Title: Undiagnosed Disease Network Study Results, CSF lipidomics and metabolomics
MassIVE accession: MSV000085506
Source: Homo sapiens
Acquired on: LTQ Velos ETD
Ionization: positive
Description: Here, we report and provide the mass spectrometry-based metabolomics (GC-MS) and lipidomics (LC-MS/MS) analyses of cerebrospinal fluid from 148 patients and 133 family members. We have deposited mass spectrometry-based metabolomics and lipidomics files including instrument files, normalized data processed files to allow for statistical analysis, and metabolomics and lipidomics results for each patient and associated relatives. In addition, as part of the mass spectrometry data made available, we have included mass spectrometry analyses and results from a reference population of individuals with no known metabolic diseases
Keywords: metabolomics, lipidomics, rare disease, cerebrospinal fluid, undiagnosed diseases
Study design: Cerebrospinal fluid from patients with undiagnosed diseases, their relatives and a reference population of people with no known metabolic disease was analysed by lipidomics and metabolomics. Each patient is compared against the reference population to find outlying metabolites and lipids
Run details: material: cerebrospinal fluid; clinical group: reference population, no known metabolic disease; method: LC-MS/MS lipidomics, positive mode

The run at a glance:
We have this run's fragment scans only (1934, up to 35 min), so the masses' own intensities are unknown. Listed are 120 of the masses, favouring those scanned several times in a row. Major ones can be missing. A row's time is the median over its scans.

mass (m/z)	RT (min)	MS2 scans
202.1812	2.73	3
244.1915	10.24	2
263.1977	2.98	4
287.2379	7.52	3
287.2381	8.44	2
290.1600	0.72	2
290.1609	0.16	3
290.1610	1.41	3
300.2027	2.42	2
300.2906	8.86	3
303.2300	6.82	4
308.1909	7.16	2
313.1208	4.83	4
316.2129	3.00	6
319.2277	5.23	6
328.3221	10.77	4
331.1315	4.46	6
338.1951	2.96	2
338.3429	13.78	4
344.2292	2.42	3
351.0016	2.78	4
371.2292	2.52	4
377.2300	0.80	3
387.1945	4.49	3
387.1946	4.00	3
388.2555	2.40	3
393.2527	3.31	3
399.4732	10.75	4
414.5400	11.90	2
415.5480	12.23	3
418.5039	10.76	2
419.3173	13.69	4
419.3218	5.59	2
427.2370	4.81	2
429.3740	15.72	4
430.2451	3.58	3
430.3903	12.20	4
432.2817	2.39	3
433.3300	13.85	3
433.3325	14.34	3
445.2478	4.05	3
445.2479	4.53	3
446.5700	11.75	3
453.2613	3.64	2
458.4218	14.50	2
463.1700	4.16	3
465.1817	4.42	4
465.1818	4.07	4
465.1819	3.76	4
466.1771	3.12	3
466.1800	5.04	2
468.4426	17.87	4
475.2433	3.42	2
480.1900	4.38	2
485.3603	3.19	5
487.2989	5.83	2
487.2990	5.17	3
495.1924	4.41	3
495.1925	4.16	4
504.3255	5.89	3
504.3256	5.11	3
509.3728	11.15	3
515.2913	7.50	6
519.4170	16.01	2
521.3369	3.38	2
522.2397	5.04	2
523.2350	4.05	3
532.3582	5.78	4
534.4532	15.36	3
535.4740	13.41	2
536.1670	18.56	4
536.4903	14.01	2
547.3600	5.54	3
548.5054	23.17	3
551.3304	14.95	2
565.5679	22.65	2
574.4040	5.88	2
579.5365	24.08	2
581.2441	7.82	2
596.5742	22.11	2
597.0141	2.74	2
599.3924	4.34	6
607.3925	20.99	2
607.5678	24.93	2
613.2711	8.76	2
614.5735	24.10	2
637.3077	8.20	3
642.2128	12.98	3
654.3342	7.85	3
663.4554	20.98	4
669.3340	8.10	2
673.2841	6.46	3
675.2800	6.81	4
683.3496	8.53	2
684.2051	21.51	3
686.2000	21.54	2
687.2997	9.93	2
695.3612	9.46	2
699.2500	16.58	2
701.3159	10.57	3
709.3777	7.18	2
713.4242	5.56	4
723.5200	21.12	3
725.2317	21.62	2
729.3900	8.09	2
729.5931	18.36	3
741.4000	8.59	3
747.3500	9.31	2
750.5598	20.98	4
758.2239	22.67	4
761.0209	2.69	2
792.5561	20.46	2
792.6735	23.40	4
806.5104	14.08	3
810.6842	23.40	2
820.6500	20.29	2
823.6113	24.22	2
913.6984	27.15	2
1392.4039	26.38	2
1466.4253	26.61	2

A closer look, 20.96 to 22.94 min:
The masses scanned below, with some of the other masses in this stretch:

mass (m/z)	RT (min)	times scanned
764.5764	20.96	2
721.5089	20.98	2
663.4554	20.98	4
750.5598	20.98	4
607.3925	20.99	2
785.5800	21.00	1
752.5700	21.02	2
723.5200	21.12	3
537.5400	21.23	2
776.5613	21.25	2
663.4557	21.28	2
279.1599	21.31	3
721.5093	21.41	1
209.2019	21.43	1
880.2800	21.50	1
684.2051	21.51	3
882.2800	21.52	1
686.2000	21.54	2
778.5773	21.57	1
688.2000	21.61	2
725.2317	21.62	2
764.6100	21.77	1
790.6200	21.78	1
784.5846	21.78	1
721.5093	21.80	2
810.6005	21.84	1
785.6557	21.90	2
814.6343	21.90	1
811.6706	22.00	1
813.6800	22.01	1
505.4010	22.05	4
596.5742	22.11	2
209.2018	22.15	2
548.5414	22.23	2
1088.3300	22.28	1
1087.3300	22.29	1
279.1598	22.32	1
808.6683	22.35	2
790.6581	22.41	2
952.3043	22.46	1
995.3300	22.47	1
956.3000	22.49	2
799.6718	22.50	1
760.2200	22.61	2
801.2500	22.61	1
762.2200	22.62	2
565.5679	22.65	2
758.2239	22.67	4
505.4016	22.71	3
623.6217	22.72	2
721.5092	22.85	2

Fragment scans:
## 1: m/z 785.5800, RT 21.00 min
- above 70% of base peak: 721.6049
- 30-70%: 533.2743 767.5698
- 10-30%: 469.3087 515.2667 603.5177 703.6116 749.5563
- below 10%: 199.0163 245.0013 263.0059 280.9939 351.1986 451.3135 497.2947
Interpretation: Precursor loses H2O to 767.5698, 2 H2O to 749.5563.

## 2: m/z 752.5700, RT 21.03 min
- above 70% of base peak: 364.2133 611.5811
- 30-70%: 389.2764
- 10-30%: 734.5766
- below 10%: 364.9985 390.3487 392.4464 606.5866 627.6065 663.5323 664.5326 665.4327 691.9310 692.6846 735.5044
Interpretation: Tentative formulas, best first: C43H78NO9+ 0.32.

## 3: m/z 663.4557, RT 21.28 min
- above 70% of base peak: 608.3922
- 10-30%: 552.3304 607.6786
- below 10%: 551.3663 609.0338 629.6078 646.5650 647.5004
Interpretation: Composition C42H64O4P+; not identified further. A better scan would help confirm this. Much of the strong signal is not assigned to this ion.

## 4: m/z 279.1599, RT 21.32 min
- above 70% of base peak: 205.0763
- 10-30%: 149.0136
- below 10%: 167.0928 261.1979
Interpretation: Composition C16H23O4+; not identified further. A better scan would help confirm this. Much of the strong signal is not assigned to this ion.

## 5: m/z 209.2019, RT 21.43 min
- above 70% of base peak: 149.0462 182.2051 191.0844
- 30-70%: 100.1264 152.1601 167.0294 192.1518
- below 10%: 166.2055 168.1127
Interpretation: Composition C13H25N2+; not identified further. A better scan would help confirm this.

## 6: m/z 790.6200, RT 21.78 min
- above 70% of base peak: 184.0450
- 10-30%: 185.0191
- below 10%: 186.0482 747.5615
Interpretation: Ion formula probably C47H84NO8+.
Annotated peaks:
- 184.0450 = C4H10NO7+

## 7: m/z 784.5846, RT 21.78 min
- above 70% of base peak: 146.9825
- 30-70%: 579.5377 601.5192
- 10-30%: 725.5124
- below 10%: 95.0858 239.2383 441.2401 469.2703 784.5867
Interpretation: Ion formula probably C42H84NNaO8P+. Estimated probability 0.63.
Annotated peaks:
- 784.5867 = C42H84NNaO8P+ (precursor)
- 725.5124 = C39H75NaO8P+ loss of C3H9N
- 441.2401 = C21H39NaO6P+
- 146.9825 = C2H5NaO4P+

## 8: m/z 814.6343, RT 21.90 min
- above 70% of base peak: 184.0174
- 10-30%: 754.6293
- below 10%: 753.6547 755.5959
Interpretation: Ion formula probably C46H89NO8P+. Estimated probability 0.57.
Annotated peaks:
- 755.5959 = C44H84O7P+ loss of C2H5NO
- 184.0174 = C7H7NO3P+

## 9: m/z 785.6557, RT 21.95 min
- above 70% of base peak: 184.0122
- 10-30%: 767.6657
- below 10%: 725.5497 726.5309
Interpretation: Ion formula probably C45H90N2O6P+.

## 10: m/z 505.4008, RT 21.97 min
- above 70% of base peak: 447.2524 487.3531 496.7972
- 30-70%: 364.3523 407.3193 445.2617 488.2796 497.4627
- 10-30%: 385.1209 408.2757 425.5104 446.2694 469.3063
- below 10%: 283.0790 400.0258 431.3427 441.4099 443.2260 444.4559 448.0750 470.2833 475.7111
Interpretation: Ion formula probably C30H53N2O4+. A better scan would help confirm this.

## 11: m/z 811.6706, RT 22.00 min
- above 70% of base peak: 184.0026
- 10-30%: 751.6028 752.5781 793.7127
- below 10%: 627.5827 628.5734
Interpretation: Ion formula probably C47H92N2O6P+. A better scan would help confirm this.

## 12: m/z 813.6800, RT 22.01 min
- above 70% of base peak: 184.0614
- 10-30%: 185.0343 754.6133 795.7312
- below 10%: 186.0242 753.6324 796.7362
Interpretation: Ion formula probably C47H94N2O6P+. A better scan would help confirm this.

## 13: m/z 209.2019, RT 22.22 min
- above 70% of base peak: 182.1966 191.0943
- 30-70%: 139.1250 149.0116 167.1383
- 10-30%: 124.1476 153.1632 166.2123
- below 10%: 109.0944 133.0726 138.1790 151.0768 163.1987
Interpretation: Composition C13H25N2+; not identified further. A better scan would help confirm this.

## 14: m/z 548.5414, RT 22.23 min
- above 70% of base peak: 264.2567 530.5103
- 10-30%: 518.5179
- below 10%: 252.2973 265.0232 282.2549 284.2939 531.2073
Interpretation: Composition C36H70NO2+; not identified further. A better scan would help confirm this. Much of the strong signal is not assigned to this ion.

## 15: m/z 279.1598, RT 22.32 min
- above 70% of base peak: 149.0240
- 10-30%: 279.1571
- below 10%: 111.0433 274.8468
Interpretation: [M+H]+ of C16H22O4; a weak lead is Dibutyl phthalate, CCCCOC(=O)c1ccccc1C(=O)OCCCC or something close to it. Estimated probability 0.51. Likely class: Benzene and substituted derivatives.
Annotated peaks:
- 279.1571 = C16H23O4+ (precursor)
- 149.0240 = C8H5O3+

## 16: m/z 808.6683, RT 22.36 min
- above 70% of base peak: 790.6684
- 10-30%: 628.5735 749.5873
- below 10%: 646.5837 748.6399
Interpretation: Ion formula probably C48H90NO8+.

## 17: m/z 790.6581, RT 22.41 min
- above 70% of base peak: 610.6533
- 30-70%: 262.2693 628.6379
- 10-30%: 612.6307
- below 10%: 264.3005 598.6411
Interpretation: Tentatively the lipid HexCer 42:3;O2 (C48H89NO8, [M+H-H2O]+). A better scan would help confirm this. Estimated probability 0.53.
Annotated peaks:
- 628.6379 = C43H82NO+
- 612.6307 = C39H82NO3+
- 610.6533 = C40H84NO2+

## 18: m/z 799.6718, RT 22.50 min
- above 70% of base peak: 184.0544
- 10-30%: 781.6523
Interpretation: Ion formula probably C46H92N2O6P+. A better scan would help confirm this. Much of the strong signal is not assigned to this ion.

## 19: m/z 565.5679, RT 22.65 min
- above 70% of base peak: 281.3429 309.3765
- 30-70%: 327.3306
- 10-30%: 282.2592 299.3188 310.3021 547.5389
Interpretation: Composition C36H73N2O2+; not identified further. A better scan would help confirm this. Much of the strong signal is not assigned to this ion.

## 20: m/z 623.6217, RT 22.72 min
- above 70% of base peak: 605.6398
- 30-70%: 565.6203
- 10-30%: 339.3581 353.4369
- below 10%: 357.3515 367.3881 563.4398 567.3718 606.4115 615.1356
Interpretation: Likely inorganic or metal-containing ion. A better scan would help confirm this. Estimated probability 0.78.

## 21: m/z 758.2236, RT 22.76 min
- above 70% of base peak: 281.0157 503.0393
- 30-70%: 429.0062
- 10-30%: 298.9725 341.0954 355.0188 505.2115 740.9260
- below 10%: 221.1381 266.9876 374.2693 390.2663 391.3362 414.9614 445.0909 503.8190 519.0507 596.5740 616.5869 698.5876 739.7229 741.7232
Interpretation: Likely siloxane background ion. A better scan would help confirm this. Estimated probability 0.93.

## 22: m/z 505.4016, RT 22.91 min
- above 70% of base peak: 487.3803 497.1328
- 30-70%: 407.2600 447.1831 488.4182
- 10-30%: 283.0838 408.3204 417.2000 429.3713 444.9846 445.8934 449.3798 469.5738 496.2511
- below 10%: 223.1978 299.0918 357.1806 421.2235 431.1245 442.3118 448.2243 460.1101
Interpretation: Ion formula probably C30H53N2O4+. A better scan would help confirm this.

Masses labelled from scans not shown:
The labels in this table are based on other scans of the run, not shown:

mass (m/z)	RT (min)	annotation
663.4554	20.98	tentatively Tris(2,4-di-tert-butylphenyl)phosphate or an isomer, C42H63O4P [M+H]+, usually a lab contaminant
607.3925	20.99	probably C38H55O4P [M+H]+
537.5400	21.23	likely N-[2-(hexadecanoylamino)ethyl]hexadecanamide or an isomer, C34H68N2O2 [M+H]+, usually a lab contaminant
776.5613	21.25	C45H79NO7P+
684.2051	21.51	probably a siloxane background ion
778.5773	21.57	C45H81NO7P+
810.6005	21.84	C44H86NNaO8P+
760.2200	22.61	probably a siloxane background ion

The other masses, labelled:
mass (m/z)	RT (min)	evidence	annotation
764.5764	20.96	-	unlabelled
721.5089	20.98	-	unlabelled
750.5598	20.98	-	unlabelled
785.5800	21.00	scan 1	unlabelled
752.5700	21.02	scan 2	unlabelled
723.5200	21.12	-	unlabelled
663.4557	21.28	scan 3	probably C42H64O4P+ (the spectrum may be mixed)
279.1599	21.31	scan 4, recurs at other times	probably C16H23O4+ (the spectrum may be mixed) (perhaps background, or a peak's tail)
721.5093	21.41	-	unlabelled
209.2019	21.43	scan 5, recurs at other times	probably C13H25N2+ (perhaps background, or a peak's tail)
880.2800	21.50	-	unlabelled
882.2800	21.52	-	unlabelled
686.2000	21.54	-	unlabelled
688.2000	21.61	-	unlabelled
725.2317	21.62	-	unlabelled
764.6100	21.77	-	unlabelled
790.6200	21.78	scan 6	tentatively C47H84NO8+
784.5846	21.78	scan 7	tentatively C42H84NNaO8P+
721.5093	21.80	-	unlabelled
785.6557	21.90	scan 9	tentatively C45H90N2O6P+
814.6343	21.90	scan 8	tentatively C46H89NO8P+
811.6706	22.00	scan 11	tentatively C47H92N2O6P+
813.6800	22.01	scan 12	tentatively C47H94N2O6P+
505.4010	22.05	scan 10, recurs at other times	tentatively C30H53N2O4+ (perhaps background, or a peak's tail)
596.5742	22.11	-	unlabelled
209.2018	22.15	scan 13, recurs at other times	probably C13H25N2+ (perhaps background, or a peak's tail)
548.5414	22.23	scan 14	probably C36H70NO2+ (the spectrum may be mixed)
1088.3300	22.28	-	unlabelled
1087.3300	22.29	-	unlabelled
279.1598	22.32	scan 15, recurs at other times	tentatively Dibutyl phthalate or an isomer, C16H22O4 [M+H]+, usually a lab contaminant (perhaps background, or a peak's tail)
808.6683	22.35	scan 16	tentatively C48H90NO8+
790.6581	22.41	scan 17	tentatively HexCer 42:3;O2, C48H89NO8 [M+H-H2O]+
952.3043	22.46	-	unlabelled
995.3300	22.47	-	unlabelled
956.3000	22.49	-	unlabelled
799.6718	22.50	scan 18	tentatively C46H92N2O6P+ (the spectrum may be mixed)
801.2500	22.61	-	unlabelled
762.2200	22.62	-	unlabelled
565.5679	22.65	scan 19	probably C36H73N2O2+ (the spectrum may be mixed)
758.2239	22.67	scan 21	probably a siloxane background ion
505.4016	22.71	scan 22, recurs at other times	tentatively C30H53N2O4+ (perhaps background, or a peak's tail)
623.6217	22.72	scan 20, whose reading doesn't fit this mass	unlabelled
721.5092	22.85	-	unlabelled